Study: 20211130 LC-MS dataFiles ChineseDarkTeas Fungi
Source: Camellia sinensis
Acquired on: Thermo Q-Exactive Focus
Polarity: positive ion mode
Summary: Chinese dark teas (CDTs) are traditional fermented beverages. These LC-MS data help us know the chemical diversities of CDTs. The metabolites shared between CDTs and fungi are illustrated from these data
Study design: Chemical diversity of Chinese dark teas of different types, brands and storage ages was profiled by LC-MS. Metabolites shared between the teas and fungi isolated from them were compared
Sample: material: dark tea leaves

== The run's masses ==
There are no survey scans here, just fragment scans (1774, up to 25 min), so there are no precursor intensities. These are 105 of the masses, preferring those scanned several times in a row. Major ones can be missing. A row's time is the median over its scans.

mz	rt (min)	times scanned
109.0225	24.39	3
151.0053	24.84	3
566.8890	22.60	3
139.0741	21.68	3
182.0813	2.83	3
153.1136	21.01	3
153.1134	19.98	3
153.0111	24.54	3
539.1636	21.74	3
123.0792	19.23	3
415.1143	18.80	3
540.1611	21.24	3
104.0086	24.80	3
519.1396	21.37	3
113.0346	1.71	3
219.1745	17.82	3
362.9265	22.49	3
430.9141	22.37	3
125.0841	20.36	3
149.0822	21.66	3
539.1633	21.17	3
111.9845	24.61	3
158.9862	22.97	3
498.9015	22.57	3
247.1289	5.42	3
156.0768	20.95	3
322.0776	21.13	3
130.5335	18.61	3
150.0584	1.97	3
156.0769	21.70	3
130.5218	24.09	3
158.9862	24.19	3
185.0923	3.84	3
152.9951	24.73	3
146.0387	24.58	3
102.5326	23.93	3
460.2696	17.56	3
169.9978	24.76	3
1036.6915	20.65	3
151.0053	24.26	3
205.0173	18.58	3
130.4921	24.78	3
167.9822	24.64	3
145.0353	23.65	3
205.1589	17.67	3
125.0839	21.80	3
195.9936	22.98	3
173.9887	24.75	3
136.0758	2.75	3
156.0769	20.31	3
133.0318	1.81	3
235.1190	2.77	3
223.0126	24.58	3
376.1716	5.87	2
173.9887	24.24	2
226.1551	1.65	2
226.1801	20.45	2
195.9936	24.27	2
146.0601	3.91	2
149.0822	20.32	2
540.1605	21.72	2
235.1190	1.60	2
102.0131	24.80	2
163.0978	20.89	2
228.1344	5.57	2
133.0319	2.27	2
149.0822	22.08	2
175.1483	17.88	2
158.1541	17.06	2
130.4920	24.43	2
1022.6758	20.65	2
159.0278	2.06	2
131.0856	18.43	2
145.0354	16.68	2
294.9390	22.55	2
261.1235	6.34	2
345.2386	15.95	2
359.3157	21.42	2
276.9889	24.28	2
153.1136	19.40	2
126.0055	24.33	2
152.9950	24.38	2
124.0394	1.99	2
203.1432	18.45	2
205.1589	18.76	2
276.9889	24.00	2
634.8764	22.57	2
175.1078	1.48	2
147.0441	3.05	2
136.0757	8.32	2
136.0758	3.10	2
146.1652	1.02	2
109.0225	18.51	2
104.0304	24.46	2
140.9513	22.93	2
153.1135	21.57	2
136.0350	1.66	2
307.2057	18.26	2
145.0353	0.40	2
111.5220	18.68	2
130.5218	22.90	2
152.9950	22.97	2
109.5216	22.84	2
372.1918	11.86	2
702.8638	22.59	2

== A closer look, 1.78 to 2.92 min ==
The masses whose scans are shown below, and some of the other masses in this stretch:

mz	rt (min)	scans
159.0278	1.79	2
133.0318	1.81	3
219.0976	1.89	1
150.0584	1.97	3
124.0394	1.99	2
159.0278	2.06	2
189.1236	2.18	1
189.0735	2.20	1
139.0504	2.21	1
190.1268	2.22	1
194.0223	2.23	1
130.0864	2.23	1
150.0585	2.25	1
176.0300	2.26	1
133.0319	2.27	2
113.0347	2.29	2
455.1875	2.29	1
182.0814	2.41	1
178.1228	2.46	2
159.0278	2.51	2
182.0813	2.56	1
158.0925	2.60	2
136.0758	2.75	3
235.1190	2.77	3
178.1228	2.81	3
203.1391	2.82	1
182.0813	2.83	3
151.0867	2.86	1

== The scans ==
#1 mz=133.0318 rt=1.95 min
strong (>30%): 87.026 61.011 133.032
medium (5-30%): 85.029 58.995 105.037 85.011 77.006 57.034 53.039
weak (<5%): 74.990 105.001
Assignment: The ion is C5H9O2S+. Estimated probability 1.00. Likely class: Lactones.
Fragment ions:
  53.039 C4H5+ (loss of CH4O2S)
  57.034 C3H5O+ (loss of C2H4OS)
  58.995 C2H3S+ (loss of C3H6O2)
  61.011 C2H5S+ (loss of C3H4O2)
  74.990 C2H3OS+ (loss of C3H6O)
  77.006 C2H5OS+ (loss of C3H4O)
  85.011 C4H5S+ (loss of CH4O2)
  85.029 C4H5O2+ (loss of CH4S)
  87.026 C4H7S+ (loss of CH2O2)
  105.001 C3H5O2S+ (loss of C2H4)
  105.037 C4H9OS+ (loss of CO)
  133.032 C5H9O2S+ (precursor)

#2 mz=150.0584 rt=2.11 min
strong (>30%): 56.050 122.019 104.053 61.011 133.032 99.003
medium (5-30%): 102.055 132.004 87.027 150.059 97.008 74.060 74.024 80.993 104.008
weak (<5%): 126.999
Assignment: Methionine, CSCCC(N)C(=O)O; C5H11NO2S, [M+H]+. No standard was run. Estimated probability 0.90. Likely class: Carboxylic acids and derivatives.
Fragment ions:
  56.050 C3H6N+ (loss of C2H6O2S)
  61.011 C2H5S+ (loss of C3H7NO2)
  74.024 C2H4NO2+ (loss of C3H8S)
  74.060 C3H8NO+ (loss of C2H4OS)
  87.027 C4H7S+ (loss of CH5NO2)
  102.055 C4H8NO2+ (loss of CH4S)
  104.053 C4H10NS+ (loss of CH2O2)
  133.032 C5H9O2S+ (loss of NH3)
  150.059 C5H12NO2S+ (precursor)
Chance of each structure for C5H11NO2S [M+H]+:
  Methionine, CSCCC(N)C(=O)O (90%)
  not listed (10%)

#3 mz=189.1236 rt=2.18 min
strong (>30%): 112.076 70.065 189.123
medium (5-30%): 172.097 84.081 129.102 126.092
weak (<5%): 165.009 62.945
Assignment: Likely formula C8H16N2O3 ([M+H]+, ion C8H17N2O3+). Estimated probability 0.94.
Fragment ions:
  70.065 C4H8N+
  84.081 C5H10N+
  112.076 C6H10NO+ (loss of C2H7NO2)
  126.092 C7H12NO+ (loss of CH5NO2)
  129.102 C6H13N2O+ (loss of C2H4O2)
  172.097 C8H14NO3+ (loss of NH3)
  189.123 C8H17N2O3+ (precursor)
Chance of each structure for C8H16N2O3 [M+H]+:
  CC(=O)NCCCC(N)CC(=O)O (16%)
  N-alpha-acetyllysine, CC(=O)NC(CCCCN)C(=O)O (11%)
  not listed (73%)

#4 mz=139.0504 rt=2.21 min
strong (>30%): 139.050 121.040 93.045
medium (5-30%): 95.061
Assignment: Level 2: Urocanic acid | C6H6N2O2 | [M+H]+ | O=C(O)C=Cc1cnc[nH]1. Belongs to Organoheterocyclic compounds > Azoles.
Fragment ions:
  93.045 C5H5N2+ (loss of CH2O2)
  95.061 C5H7N2+ (loss of CO2)
  121.040 C6H5N2O+ (loss of H2O)
  139.050 C6H7N2O2+ (precursor)

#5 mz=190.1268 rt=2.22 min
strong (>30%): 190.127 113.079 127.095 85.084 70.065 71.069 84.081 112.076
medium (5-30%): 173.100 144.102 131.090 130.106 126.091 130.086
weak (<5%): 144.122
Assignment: The ion is C8H17N2O3+. The selected precursor is its M+1 isotope peak.

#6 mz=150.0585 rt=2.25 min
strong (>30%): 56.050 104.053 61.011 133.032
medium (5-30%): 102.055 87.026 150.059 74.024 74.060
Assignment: Methionine, C5H11NO2S, [M+H]+, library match (level 2). SMILES CSCCC(N)C(=O)O. Belongs to Organic acids and derivatives / Carboxylic acids and derivatives.
Fragment ions:
  56.050 C3H6N+ (loss of C2H6O2S)
  61.011 C2H5S+ (loss of C3H7NO2)
  74.024 C2H4NO2+ (loss of C3H8S)
  74.060 C3H8NO+ (loss of C2H4OS)
  87.026 C4H7S+ (loss of CH5NO2)
  102.055 C4H8NO2+ (loss of CH4S)
  104.053 C4H10NS+ (loss of CH2O2)
  133.032 C5H9O2S+ (loss of NH3)
  150.059 C5H12NO2S+ (precursor)

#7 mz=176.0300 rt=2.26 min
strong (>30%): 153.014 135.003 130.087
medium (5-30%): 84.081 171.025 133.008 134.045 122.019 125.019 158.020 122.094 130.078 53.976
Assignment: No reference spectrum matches. No confident formula.

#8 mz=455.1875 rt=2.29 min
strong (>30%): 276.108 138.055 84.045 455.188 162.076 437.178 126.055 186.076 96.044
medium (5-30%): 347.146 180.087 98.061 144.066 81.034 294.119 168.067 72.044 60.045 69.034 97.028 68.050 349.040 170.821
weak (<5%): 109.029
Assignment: [M+H]+ of C17H30N2O12; probably (NAG)(MUR)-None, CC(=O)NC1C(OC2C(CO)OC(O)C(N)C2OC(C)C(=O)O)OC(CO)C(O)C1O or a near isomer. Estimated probability 0.89.
Fragment ions:
  60.045 C2H6NO+
  68.050 C4H6N+
  69.034 C4H5O+
  72.044 C3H6NO+
  81.034 C5H5O+
  84.045 C4H6NO+
  96.044 C5H6NO+
  97.028 C5H5O2+
  98.061 C5H8NO+
  109.029 C6H5O2+
  126.055 C6H8NO2+
  138.055 C7H8NO2+
  144.066 C6H10NO3+
  162.076 C6H12NO4+
  168.067 C8H10NO3+
  180.087 C6H14NO5+
  186.076 C8H12NO4+
  276.108 C11H18NO7+
  294.119 C11H20NO8+
  347.146 C14H23N2O8+
  437.178 C17H29N2O11+ (loss of H2O)
  455.188 C17H31N2O12+ (precursor)

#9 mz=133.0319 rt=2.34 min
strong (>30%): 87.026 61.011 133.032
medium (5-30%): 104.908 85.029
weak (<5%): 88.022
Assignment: Comes out with scan 6, and the two masses fit one molecule, C5H11NO2S, as [M+H]+ there and [M+H-NH3]+ here. So this ion is probably C5H9O2S+.
Fragment ions:
  61.011 C2H5S+ (loss of C3H4O2)
  85.029 C4H5O2+ (loss of CH4S)
  87.026 C4H7S+ (loss of CH2O2)
  133.032 C5H9O2S+ (precursor)

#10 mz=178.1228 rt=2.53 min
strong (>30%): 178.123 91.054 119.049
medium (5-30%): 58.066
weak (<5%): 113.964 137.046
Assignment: The ion is C11H16NO+. Estimated probability 1.00.
Fragment ions:
  58.066 C3H8N+
  91.054 C7H7+ (loss of C4H9NO)
  119.049 C8H7O+ (loss of C3H9N)
  178.123 C11H16NO+ (precursor)
Chance of each structure for C11H16NO [M]+:
  (3-formylphenyl)methyl-trimethylazanium, C[N+](C)(C)Cc1cccc(C=O)c1 (34%)
  (2-formylphenyl)methyl-trimethylazanium, C[N+](C)(C)Cc1ccccc1C=O (27%)
  trimethyl(phenacyl)azanium, C[N+](C)(C)CC(=O)c1ccccc1 (16%)
  (4-formylphenyl)methyl-trimethylazanium, C[N+](C)(C)Cc1ccc(C=O)cc1 (4%)
  not listed (19%)

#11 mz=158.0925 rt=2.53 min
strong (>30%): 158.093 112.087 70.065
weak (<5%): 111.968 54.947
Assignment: Likely formula C6H11N3O2 ([M+H]+, ion C6H12N3O2+). Estimated probability 0.91. Likely class: Carboxylic acids and derivatives.
Fragment ions:
  70.065 C4H8N+ (loss of C2H4N2O2)
  112.087 C5H10N3+ (loss of CH2O2)
  158.093 C6H12N3O2+ (precursor)

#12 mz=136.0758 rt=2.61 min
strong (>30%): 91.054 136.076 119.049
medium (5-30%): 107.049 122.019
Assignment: The ion is C8H10NO+. Possibly formed in the source. Estimated probability 1.00.
Fragment ions:
  91.054 C7H7+ (loss of CH3NO)
  107.049 C7H7O+ (loss of CH3N)
  119.049 C8H7O+ (loss of NH3)
  136.076 C8H10NO+ (precursor)

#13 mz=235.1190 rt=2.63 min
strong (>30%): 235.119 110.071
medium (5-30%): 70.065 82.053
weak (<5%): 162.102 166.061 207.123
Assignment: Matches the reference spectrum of Cyclo(his-pro). Formula C11H14N4O2, ion [M+H]+, structure O=C1NC(Cc2cnc[nH]2)C(=O)N2CCCC12. A positional isomer or stereoisomer could give the same spectrum.
Fragment ions:
  70.065 C4H8N+
  110.071 C5H8N3+
  162.102 C9H12N3+ (loss of C2H3NO2)
  166.061 C7H8N3O2+ (loss of C4H7N)
  235.119 C11H15N4O2+ (precursor)

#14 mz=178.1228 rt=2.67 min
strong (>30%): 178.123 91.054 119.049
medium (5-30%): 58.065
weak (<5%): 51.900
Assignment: Likely formula C11H15NO ([M+H]+, ion C11H16NO+). Estimated probability 0.95.
Fragment ions:
  58.065 C3H8N+
  91.054 C7H7+ (loss of C4H9NO)
  119.049 C8H7O+ (loss of C3H9N)
  178.123 C11H16NO+ (precursor)

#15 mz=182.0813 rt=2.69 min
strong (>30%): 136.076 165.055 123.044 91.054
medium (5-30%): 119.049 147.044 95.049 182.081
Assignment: Neutral formula C9H11NO3 ([M+H]+); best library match Tyrosine, SMILES NC(Cc1ccc(O)cc1)C(=O)O.
Fragment ions:
  91.054 C7H7+ (loss of C2H5NO3)
  95.049 C6H7O+ (loss of C3H5NO2)
  119.049 C8H7O+ (loss of CH5NO2)
  123.044 C7H7O2+ (loss of C2H5NO)
  136.076 C8H10NO+ (loss of CH2O2)
  147.044 C9H7O2+ (loss of H2O + NH3)
  165.055 C9H9O3+ (loss of NH3)
  182.081 C9H12NO3+ (precursor)

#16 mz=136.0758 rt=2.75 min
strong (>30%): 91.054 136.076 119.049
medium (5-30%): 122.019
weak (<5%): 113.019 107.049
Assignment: The ion is C8H10NO+. Possibly formed in the source. Estimated probability 1.00.
Fragment ions:
  91.054 C7H7+ (loss of CH3NO)
  107.049 C7H7O+ (loss of CH3N)
  119.049 C8H7O+ (loss of NH3)
  136.076 C8H10NO+ (precursor)

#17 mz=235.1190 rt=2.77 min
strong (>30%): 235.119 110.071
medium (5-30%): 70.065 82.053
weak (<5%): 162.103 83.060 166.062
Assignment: Putatively Cyclo(his-pro) (C11H14N4O2, [M+H]+): O=C1NC(Cc2cnc[nH]2)C(=O)N2CCCC12 Isomers are not excluded.
Fragment ions:
  70.065 C4H8N+
  83.060 C4H7N2+
  110.071 C5H8N3+
  162.103 C9H12N3+ (loss of C2H3NO2)
  166.062 C7H8N3O2+ (loss of C4H7N)
  235.119 C11H15N4O2+ (precursor)

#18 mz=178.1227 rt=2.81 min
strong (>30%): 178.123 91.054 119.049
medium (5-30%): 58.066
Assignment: The ion is C11H16NO+. Estimated probability 1.00.
Fragment ions:
  58.066 C3H8N+
  91.054 C7H7+ (loss of C4H9NO)
  119.049 C8H7O+ (loss of C3H9N)
  178.123 C11H16NO+ (precursor)
Chance of each structure for C11H16NO [M]+:
  (3-formylphenyl)methyl-trimethylazanium, C[N+](C)(C)Cc1cccc(C=O)c1 (34%)
  (2-formylphenyl)methyl-trimethylazanium, C[N+](C)(C)Cc1ccccc1C=O (27%)
  trimethyl(phenacyl)azanium, C[N+](C)(C)CC(=O)c1ccccc1 (16%)
  (4-formylphenyl)methyl-trimethylazanium, C[N+](C)(C)Cc1ccc(C=O)cc1 (4%)
  not listed (19%)

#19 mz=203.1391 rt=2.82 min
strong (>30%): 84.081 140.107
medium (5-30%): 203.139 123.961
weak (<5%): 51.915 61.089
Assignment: Likely formula C9H18N2O3 ([M+H]+, ion C9H19N2O3+). Estimated probability 0.84. Likely class: Carboxylic acids and derivatives.
Fragment ions:
  84.081 C5H10N+
  140.107 C8H14NO+ (loss of CH5NO2)
  203.139 C9H19N2O3+ (precursor)
Chance of each structure for C9H18N2O3 [M+H]+:
  6-amino-2-(2-oxopropylamino)hexanoic acid, CC(=O)CNC(CCCCN)C(=O)O (22%)
  N(6)-acetonyllysine, CC(=O)CNCCCCC(N)C(=O)O (9%)
  N6-Propionyl-lysine, CCC(=O)NCCCCC(N)C(=O)O (8%)
  not listed (61%)

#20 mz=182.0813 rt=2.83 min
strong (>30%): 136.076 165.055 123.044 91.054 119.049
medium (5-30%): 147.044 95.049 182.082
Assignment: [M+H]+, C9H11NO3, NC(Cc1ccc(O)cc1)C(=O)O, Tyrosine [level 2].
Fragment ions:
  91.054 C7H7+ (loss of C2H5NO3)
  95.049 C6H7O+ (loss of C3H5NO2)
  119.049 C8H7O+ (loss of CH5NO2)
  123.044 C7H7O2+ (loss of C2H5NO)
  136.076 C8H10NO+ (loss of CH2O2)
  147.044 C9H7O2+ (loss of H2O + NH3)
  165.055 C9H9O3+ (loss of NH3)
  182.082 C9H12NO3+ (precursor)

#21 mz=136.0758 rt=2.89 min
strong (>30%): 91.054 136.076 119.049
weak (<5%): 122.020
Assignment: The ion is C8H10NO+. Possibly formed in the source. Estimated probability 1.00.
Fragment ions:
  91.054 C7H7+ (loss of CH3NO)
  119.049 C8H7O+ (loss of NH3)
  136.076 C8H10NO+ (precursor)

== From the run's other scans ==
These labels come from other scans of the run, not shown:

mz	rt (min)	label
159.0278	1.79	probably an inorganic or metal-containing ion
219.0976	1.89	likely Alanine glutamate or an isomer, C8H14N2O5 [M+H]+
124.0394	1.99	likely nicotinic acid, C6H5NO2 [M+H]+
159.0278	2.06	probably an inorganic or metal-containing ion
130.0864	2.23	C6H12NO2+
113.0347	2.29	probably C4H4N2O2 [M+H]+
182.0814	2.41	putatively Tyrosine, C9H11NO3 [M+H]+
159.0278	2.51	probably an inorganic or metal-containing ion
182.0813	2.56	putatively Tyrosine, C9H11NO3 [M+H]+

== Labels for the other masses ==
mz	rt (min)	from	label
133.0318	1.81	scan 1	C5H9O2S+
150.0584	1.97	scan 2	Methionine, C5H11NO2S [M+H]+
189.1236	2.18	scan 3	probably C8H16N2O3 [M+H]+
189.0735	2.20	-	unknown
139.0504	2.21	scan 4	putatively Urocanic acid, C6H6N2O2 [M+H]+
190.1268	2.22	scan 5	perhaps an isotope peak of C8H17N2O3+
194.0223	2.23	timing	probably [M+2Na-H]+ of the molecule that gives 150.0585 (putatively Methionine)
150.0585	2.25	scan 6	putatively Methionine, C5H11NO2S [M+H]+
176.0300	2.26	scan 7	unknown
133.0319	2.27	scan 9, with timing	probably [M+H-NH3]+ of the molecule that gives 150.0585 (putatively Methionine)
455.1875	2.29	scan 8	likely (NAG)(MUR)-None or an isomer, C17H30N2O12 [M+H]+
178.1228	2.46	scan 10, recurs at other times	C11H16NO+ (perhaps background, or a peak's tail)
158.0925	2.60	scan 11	probably C6H11N3O2 [M+H]+
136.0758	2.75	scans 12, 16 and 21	C8H10NO+
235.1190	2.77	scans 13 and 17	putatively Cyclo(his-pro), C11H14N4O2 [M+H]+
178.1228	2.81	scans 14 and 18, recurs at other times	probably C11H15NO [M+H]+ (perhaps background, or a peak's tail)
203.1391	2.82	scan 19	probably C9H18N2O3 [M+H]+
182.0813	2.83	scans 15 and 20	putatively Tyrosine, C9H11NO3 [M+H]+
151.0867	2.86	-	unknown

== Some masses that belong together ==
- At 2.25 min, 3 masses probably come from one molecule, putatively Methionine (C5H11NO2S): 150.0585 [M+H]+, 194.0223 [M+2Na-H]+ and 133.0319 [M+H-NH3]+.